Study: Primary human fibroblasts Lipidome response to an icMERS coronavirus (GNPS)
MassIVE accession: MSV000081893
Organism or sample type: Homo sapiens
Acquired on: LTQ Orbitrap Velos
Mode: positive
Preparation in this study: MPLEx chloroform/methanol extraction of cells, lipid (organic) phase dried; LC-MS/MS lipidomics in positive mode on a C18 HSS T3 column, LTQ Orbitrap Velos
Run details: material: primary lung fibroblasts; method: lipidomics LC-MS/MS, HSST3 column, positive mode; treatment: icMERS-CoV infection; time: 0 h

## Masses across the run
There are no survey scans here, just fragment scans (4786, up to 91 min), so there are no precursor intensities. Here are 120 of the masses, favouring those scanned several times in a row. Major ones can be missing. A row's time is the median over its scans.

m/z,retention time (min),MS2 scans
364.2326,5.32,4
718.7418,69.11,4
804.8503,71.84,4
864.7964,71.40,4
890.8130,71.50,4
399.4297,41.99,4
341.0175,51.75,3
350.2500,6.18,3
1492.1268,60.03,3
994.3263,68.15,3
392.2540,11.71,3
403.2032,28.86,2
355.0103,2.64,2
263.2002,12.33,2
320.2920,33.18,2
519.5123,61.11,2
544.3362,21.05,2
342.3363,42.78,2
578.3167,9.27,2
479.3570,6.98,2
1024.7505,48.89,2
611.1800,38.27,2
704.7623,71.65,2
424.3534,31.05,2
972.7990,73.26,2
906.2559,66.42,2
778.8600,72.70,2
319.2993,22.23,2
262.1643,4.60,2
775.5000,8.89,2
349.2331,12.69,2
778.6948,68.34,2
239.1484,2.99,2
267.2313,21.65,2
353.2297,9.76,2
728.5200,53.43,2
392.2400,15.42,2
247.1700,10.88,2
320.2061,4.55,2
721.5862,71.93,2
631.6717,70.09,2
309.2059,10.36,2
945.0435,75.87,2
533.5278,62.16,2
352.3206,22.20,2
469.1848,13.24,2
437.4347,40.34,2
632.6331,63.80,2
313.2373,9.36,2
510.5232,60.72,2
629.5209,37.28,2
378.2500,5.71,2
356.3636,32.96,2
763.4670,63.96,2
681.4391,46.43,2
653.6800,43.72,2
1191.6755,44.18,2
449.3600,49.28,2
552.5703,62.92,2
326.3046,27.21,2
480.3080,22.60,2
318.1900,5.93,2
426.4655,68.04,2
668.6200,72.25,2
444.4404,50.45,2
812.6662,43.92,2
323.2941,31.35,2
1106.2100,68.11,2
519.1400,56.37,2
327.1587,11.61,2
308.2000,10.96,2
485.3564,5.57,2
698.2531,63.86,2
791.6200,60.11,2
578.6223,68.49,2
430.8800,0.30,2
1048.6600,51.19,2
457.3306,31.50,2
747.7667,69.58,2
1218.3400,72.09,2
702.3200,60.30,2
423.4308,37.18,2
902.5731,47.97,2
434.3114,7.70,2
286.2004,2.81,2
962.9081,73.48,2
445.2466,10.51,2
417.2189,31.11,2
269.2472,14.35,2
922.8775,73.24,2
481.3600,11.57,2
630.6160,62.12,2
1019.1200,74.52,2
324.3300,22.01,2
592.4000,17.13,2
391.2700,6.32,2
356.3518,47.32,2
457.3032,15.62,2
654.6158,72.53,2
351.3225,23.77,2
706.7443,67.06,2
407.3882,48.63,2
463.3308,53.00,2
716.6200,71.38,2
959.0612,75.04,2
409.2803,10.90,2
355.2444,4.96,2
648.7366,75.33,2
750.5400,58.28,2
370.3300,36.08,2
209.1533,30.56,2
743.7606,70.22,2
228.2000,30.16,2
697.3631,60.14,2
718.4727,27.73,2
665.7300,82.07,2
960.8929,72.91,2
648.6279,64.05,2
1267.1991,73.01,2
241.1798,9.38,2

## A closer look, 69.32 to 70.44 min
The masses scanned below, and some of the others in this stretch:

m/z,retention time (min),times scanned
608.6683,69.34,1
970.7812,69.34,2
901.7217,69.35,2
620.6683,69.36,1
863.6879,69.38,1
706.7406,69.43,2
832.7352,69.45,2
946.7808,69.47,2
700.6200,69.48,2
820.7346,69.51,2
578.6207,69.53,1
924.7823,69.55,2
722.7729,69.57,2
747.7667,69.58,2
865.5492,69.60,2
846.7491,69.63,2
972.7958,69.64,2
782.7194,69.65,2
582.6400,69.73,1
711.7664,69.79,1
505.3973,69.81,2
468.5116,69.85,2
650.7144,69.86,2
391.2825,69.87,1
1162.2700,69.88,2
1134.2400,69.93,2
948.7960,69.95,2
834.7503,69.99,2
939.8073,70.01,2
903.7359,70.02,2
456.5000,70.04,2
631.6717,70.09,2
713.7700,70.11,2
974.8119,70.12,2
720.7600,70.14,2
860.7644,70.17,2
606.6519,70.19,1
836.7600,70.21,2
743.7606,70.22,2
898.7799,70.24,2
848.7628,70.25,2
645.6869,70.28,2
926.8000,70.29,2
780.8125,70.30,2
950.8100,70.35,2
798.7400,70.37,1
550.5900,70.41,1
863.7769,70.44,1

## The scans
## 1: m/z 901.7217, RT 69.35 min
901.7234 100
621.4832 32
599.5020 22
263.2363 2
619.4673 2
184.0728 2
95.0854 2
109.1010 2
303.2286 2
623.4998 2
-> Best ion formula, uncertain: C57H98NaO6+.
Fragment ions: 95.0854 = C7H11+ | 109.1010 = C8H13+ | 263.2363 = C18H31O+ | 901.7234 = precursor

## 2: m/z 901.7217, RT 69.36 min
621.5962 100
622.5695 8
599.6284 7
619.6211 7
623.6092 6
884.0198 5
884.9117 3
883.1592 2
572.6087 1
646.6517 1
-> Best ion formula, uncertain: C57H98NaO6+.
Fragment ions: 619.6211 = C45H79+

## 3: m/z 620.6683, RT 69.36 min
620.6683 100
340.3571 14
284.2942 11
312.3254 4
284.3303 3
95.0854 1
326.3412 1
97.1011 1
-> Best ion formula, uncertain: C42H86NO+.
Fragment ions: 284.2942 = C18H38NO+ | 284.3303 = C19H42N+ | 312.3254 = C20H42NO+ | 340.3571 = C22H46NO+ | 620.6683 = precursor

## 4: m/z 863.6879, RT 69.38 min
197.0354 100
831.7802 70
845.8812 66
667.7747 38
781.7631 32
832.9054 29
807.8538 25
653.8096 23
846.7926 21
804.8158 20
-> Best ion formula, uncertain: C52H96O7P+. Another ion of the same compound would help confirm this.

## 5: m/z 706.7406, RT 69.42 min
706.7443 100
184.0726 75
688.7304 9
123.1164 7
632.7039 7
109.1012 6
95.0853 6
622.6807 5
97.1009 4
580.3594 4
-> Mass differences fit H2O to 688.7304. By mass alone: 123.1164 C9H15+, 109.1012 C8H13+, 97.1009 C7H13+, 95.0853 C7H11+. Formula: undetermined. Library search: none.

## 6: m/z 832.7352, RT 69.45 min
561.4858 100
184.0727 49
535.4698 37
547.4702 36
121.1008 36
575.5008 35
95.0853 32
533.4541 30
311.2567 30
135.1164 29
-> [M+NH4]+ of TG 49:3, C52H94O6 (rule-based lipid annotation). Sum composition; the individual chains are not resolved.
Fragment ions: 95.0853 = C7H11+ | 121.1008 = C9H13+ | 135.1164 = C10H15+ | 311.2567 = C19H35O3+ | 533.4541 = C34H61O4+ | 535.4698 = C34H63O4+ | 547.4702 = C35H63O4+ | 561.4858 = C36H65O4+ | 575.5008 = C37H67O4+

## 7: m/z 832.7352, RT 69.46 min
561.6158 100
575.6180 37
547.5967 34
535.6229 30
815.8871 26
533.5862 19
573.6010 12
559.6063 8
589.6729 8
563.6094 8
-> Best ion formula, uncertain: C52H98NO6+.

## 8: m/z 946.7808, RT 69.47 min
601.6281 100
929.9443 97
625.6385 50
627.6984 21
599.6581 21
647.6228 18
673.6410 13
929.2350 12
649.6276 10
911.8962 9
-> Best ion formula, uncertain: C61H104NO6+.
Fragment ions: 601.6281 = C42H81O+ | 649.6276 = C46H81O+

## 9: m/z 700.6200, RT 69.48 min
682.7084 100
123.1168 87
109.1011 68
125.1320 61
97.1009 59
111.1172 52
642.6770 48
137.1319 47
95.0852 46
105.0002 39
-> By mass alone: 137.1319 C10H17+, 125.1320 C9H17+, 123.1168 C9H15+, 111.1172 C8H15+, 109.1011 C8H13+, 97.1009 C7H13+, 95.0852 C7H11+. Formula: undetermined. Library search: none.

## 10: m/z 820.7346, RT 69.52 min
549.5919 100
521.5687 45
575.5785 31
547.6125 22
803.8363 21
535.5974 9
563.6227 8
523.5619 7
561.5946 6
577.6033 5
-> C51H98NO6+; most likely C51H94O6 as [M+NH4]+. No structure assigned. Class: Glycerolipids. This scan alone may not settle the call.
Fragment ions: 521.5687 = C36H73O+ | 547.6125 = C39H79+ | 549.5919 = C38H77O+ | 561.5946 = C39H77O+ | 575.5785 = C39H75O2+

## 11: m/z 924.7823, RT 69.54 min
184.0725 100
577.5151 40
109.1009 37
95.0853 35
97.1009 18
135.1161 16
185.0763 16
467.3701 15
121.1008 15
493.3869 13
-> By mass alone: 121.1008 C9H13+, 109.1009 C8H13+, 97.1009 C7H13+, 95.0853 C7H11+. Formula: undetermined. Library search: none.

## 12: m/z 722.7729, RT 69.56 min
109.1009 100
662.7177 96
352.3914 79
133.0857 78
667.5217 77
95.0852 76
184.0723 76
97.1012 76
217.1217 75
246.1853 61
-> By mass alone: 109.1009 C8H13+, 97.1012 C7H13+, 95.0852 C7H11+. Formula: undetermined. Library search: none.

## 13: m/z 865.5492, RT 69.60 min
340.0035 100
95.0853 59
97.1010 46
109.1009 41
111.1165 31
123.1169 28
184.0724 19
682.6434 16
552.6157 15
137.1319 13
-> By mass alone: 123.1169 C9H15+, 111.1165 C8H15+, 109.1009 C8H13+, 97.1010 C7H13+, 95.0853 C7H11+. Formula: undetermined. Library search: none.

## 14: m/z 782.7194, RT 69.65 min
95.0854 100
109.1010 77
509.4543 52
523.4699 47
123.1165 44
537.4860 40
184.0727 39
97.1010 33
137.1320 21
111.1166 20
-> [M+NH4]+ of TG 45:0, C48H92O6 (rule-based lipid annotation). Sum composition; the individual chains are not resolved.
Fragment ions: 95.0854 = C7H11+ | 97.1010 = C7H13+ | 109.1010 = C8H13+ | 111.1166 = C8H15+ | 123.1165 = C9H15+ | 137.1320 = C10H17+ | 509.4543 = C32H61O4+ | 523.4699 = C33H63O4+ | 537.4860 = C34H65O4+

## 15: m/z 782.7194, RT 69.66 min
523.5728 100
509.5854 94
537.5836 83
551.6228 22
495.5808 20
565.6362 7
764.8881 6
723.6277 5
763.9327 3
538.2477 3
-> The ion is C48H96NO6+. This scan alone may not settle the call.

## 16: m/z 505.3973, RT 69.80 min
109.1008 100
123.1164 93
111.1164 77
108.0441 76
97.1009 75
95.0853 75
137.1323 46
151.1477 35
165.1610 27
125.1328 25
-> Formula candidates: C30H53N2O4+, score 0.68. The first would be C30H52N2O4 as [M+H]+. If C30H53N2O4+: fragments: 151.1477 C11H19+, 137.1323 C10H17+, 125.1328 C9H17+, 123.1164 C9H15+, 111.1164 C8H15+, 109.1008 C8H13+, 108.0441 C6H6NO+, 97.1009 C7H13+, 95.0853 C7H11+. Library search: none.

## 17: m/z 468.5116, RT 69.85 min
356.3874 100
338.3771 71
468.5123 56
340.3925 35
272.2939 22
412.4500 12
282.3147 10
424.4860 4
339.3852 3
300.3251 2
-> C31H66NO+; most likely C31H66NO as [M]+. No structure assigned. Class: Organonitrogen compounds.
Fragment ions: 272.2939 = C17H38NO+ | 282.3147 = C19H40N+ | 338.3771 = C23H48N+ | 340.3925 = C23H50N+ | 356.3874 = C23H50NO+ | 412.4500 = C27H58NO+ loss of C4H8 | 468.5123 = precursor

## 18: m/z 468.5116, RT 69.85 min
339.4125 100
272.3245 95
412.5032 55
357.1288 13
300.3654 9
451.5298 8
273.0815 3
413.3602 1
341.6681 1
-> The ion is C31H66NO+. This scan alone may not settle the call. Much of the strong signal is not assigned to this ion.

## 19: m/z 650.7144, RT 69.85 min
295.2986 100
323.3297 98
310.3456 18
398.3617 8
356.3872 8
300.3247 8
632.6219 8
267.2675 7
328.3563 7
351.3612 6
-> Formula candidates: C44H92NO+, score 0.20. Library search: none.

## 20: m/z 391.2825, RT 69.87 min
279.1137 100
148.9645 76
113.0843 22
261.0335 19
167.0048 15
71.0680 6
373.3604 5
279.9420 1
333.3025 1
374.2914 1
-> Best ion formula, uncertain: C24H39O4+. This scan alone may not settle the call. Much of the strong signal is not assigned to this ion.

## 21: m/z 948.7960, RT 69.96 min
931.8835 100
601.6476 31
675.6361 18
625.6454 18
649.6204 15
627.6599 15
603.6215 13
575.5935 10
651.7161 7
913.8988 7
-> Best ion formula, uncertain: C61H106NO6+.

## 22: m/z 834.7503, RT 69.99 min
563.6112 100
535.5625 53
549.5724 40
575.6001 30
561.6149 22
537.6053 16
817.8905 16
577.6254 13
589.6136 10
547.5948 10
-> Best ion formula, uncertain: C52H100NO6+.
Fragment ions: 563.6112 = C39H79O+ | 577.6254 = C40H81O+

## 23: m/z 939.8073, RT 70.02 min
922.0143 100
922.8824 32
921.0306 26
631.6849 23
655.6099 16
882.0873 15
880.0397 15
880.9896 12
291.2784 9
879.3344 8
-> Best ion formula, uncertain: C59H107N2O6+. Another ion of the same compound would help confirm this.

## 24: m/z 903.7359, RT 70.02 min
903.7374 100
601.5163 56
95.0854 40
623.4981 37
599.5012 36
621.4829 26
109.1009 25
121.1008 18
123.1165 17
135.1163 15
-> C57H100NaO6+; most likely C57H100O6 as [M+Na]+. No structure assigned.
Fragment ions: 95.0854 = C7H11+ | 109.1009 = C8H13+ | 121.1008 = C9H13+ | 123.1165 = C9H15+ | 135.1163 = C10H15+ | 903.7374 = precursor

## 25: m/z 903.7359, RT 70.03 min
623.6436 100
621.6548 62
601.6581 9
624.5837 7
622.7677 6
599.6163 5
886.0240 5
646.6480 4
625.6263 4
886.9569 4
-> C57H100NaO6+; most likely C57H100O6 as [M+Na]+. No structure assigned. This scan alone may not settle the call.
Fragment ions: 599.6163 = C42H79O+ | 601.6581 = C43H85+ | 621.6548 = C42H85O2+

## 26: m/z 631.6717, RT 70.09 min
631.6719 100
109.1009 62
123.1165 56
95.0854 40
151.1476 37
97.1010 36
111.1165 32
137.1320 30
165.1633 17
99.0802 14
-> Best ion formula, uncertain: C44H87O+.
Fragment ions: 95.0854 = C7H11+ | 97.1010 = C7H13+ | 99.0802 = C6H11O+ | 109.1009 = C8H13+ | 111.1165 = C8H15+ | 123.1165 = C9H15+ | 137.1320 = C10H17+ | 151.1476 = C11H19+ | 165.1633 = C12H21+ | 631.6719 = precursor

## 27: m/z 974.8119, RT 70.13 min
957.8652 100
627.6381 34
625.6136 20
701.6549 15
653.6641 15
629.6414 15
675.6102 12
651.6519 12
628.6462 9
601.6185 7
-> Best ion formula, uncertain: C63H108NO6+.
Fragment ions: 625.6136 = C40H81O4+ | 627.6381 = C44H83O+ | 675.6102 = C47H79O2+ | 701.6549 = C50H85O+

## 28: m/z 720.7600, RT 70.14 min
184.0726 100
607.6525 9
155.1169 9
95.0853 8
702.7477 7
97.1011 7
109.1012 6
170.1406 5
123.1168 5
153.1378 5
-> By mass alone: 109.1012 C8H13+, 97.1011 C7H13+, 95.0853 C7H11+. Formula: undetermined. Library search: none.

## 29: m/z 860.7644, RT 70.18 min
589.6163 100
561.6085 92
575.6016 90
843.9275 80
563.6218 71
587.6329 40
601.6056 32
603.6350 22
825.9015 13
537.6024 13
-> The ion is C54H102NO6+. This scan alone may not settle the call.

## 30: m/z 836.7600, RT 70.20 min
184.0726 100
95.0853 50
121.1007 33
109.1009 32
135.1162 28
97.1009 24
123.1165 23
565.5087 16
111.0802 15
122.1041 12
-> By mass alone: 135.1162 C10H15+, 123.1165 C9H15+, 121.1007 C9H13+, 109.1009 C8H13+, 97.1009 C7H13+, 95.0853 C7H11+. Formula: undetermined. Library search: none.

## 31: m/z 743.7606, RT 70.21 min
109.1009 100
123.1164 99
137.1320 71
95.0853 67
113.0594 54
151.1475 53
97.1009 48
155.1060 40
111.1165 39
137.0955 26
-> Formula candidates: C51H99O2+, score 0.72. The first would be C51H98O2 as [M+H]+. If C51H99O2+: fragments: 155.1060 C9H15O2+, 151.1475 C11H19+, 137.1320 C10H17+, 137.0955 C9H13O+, 123.1164 C9H15+, 113.0594 C6H9O2+, 111.1165 C8H15+, 109.1009 C8H13+, 97.1009 C7H13+, 95.0853 C7H11+. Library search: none.

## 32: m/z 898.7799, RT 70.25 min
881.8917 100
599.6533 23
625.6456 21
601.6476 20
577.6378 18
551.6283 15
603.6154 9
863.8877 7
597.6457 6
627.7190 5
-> Best ion formula, uncertain: C57H104NO6+. This scan alone may not settle the call. Much of the strong signal is not assigned to this ion.

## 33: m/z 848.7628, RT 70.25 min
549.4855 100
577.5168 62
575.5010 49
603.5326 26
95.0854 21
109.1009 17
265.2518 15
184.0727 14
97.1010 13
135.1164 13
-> C53H102NO6+; most likely C53H98O6 as [M+NH4]+. No structure assigned. Class: Glycerolipids.
Fragment ions: 95.0854 = C7H11+ | 97.1010 = C7H13+ | 109.1009 = C8H13+ | 135.1164 = C10H15+ | 265.2518 = C18H33O+ | 549.4855 = C35H65O4+ | 575.5010 = C37H67O4+ | 577.5168 = C37H69O4+ | 603.5326 = C39H71O4+

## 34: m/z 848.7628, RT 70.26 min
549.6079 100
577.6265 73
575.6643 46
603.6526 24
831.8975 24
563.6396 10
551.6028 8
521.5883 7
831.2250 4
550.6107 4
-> The ion is C53H102NO6+. This scan alone may not settle the call.

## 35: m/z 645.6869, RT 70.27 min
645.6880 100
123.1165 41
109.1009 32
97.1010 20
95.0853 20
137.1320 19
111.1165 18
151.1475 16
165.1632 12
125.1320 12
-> By mass alone: 151.1475 C11H19+, 137.1320 C10H17+, 125.1320 C9H17+, 123.1165 C9H15+, 111.1165 C8H15+, 109.1009 C8H13+, 97.1010 C7H13+, 95.0853 C7H11+. Formula candidates: C45H89O+, score 0.32. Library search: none.

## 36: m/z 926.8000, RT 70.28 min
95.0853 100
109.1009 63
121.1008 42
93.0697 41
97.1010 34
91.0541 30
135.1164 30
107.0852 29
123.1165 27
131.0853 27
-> By mass alone: 135.1164 C10H15+, 131.0853 C10H11+, 123.1165 C9H15+, 121.1008 C9H13+, 109.1009 C8H13+, 107.0852 C8H11+, 97.1010 C7H13+, 95.0853 C7H11+, 93.0697 C7H9+, 91.0541 C7H7+. Possible markers: 91.0541 (benzyl or tropylium). Formula: undetermined. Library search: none.

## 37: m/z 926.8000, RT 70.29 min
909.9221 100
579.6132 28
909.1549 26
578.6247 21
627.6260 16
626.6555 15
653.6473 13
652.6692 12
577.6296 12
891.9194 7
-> Best ion formula, uncertain: C59H106NO6+. What was isolated is the M+2 isotope of that ion.

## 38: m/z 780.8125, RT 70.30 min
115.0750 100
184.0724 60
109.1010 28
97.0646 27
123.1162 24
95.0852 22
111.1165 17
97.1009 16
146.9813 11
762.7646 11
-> By mass alone: 111.1165 C8H15+, 109.1010 C8H13+, 97.1009 C7H13+, 95.0852 C7H11+. Formula: undetermined. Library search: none.

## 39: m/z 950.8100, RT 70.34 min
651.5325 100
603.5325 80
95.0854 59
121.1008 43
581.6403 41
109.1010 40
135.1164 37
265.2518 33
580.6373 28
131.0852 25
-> The ion is C61H108NO6+.
Fragment ions: 95.0854 = C7H11+ | 109.1010 = C8H13+ | 121.1008 = C9H13+ | 131.0852 = C10H11+ | 135.1164 = C10H15+ | 265.2518 = C18H33O+ | 580.6373 = C39H82NO+ | 603.5325 = C39H71O4+ | 651.5325 = C43H71O4+

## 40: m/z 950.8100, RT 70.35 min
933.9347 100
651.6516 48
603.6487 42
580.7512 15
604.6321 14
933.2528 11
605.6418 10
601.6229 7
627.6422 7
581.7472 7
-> The ion is C61H108NO6+. This scan alone may not settle the call.

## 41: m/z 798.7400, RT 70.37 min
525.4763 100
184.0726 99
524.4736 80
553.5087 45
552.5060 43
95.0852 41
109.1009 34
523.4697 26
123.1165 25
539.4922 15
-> By mass alone: 123.1165 C9H15+, 109.1009 C8H13+, 95.0852 C7H11+. Formula: undetermined. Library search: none.

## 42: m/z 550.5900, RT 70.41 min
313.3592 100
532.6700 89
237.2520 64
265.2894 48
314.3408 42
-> Best ion formula, uncertain: C37H76NO+. This scan alone may not settle the call.

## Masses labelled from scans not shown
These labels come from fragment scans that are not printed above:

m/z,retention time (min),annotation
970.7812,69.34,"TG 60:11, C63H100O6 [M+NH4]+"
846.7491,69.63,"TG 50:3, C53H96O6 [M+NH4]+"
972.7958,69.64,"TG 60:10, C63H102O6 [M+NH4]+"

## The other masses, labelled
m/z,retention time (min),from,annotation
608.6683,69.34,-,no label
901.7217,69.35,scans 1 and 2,tentatively C57H98NaO6+
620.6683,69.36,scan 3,tentatively C42H86NO+
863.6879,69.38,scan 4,tentatively C52H96O7P+
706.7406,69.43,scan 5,no label
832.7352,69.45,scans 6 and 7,"TG 49:3, C52H94O6 [M+NH4]+"
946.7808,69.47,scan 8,tentatively C61H104NO6+
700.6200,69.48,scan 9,no label
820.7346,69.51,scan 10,probably C51H94O6 [M+NH4]+
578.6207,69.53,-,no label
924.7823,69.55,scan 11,no label
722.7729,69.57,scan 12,no label
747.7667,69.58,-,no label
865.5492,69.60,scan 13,no label
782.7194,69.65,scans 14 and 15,"TG 45:0, C48H92O6 [M+NH4]+"
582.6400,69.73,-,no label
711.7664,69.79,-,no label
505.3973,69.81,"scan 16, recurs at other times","no label (perhaps background, or a peak's tail)"
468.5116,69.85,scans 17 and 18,probably C31H66NO [M]+
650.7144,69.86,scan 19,no label
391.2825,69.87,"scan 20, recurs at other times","tentatively C24H39O4+ (the spectrum may be mixed) (perhaps background, or a peak's tail)"
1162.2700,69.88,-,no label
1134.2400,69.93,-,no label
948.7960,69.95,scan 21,tentatively C61H106NO6+
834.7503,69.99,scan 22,tentatively C52H100NO6+
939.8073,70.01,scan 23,tentatively C59H107N2O6+
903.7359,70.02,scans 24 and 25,probably C57H100O6 [M+Na]+
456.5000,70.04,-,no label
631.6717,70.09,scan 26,tentatively C44H87O+
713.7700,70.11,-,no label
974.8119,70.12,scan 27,tentatively C63H108NO6+
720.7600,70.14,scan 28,no label
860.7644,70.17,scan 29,probably C54H102NO6+
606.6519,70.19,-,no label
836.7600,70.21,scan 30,no label
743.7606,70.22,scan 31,no label
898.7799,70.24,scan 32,tentatively C57H104NO6+ (the spectrum may be mixed)
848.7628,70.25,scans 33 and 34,probably C53H98O6 [M+NH4]+
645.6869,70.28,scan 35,no label
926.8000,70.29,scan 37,perhaps an isotope peak of C59H106NO6+
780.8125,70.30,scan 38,no label
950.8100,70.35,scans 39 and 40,C61H108NO6+
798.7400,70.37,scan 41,no label
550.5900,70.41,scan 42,tentatively C37H76NO+
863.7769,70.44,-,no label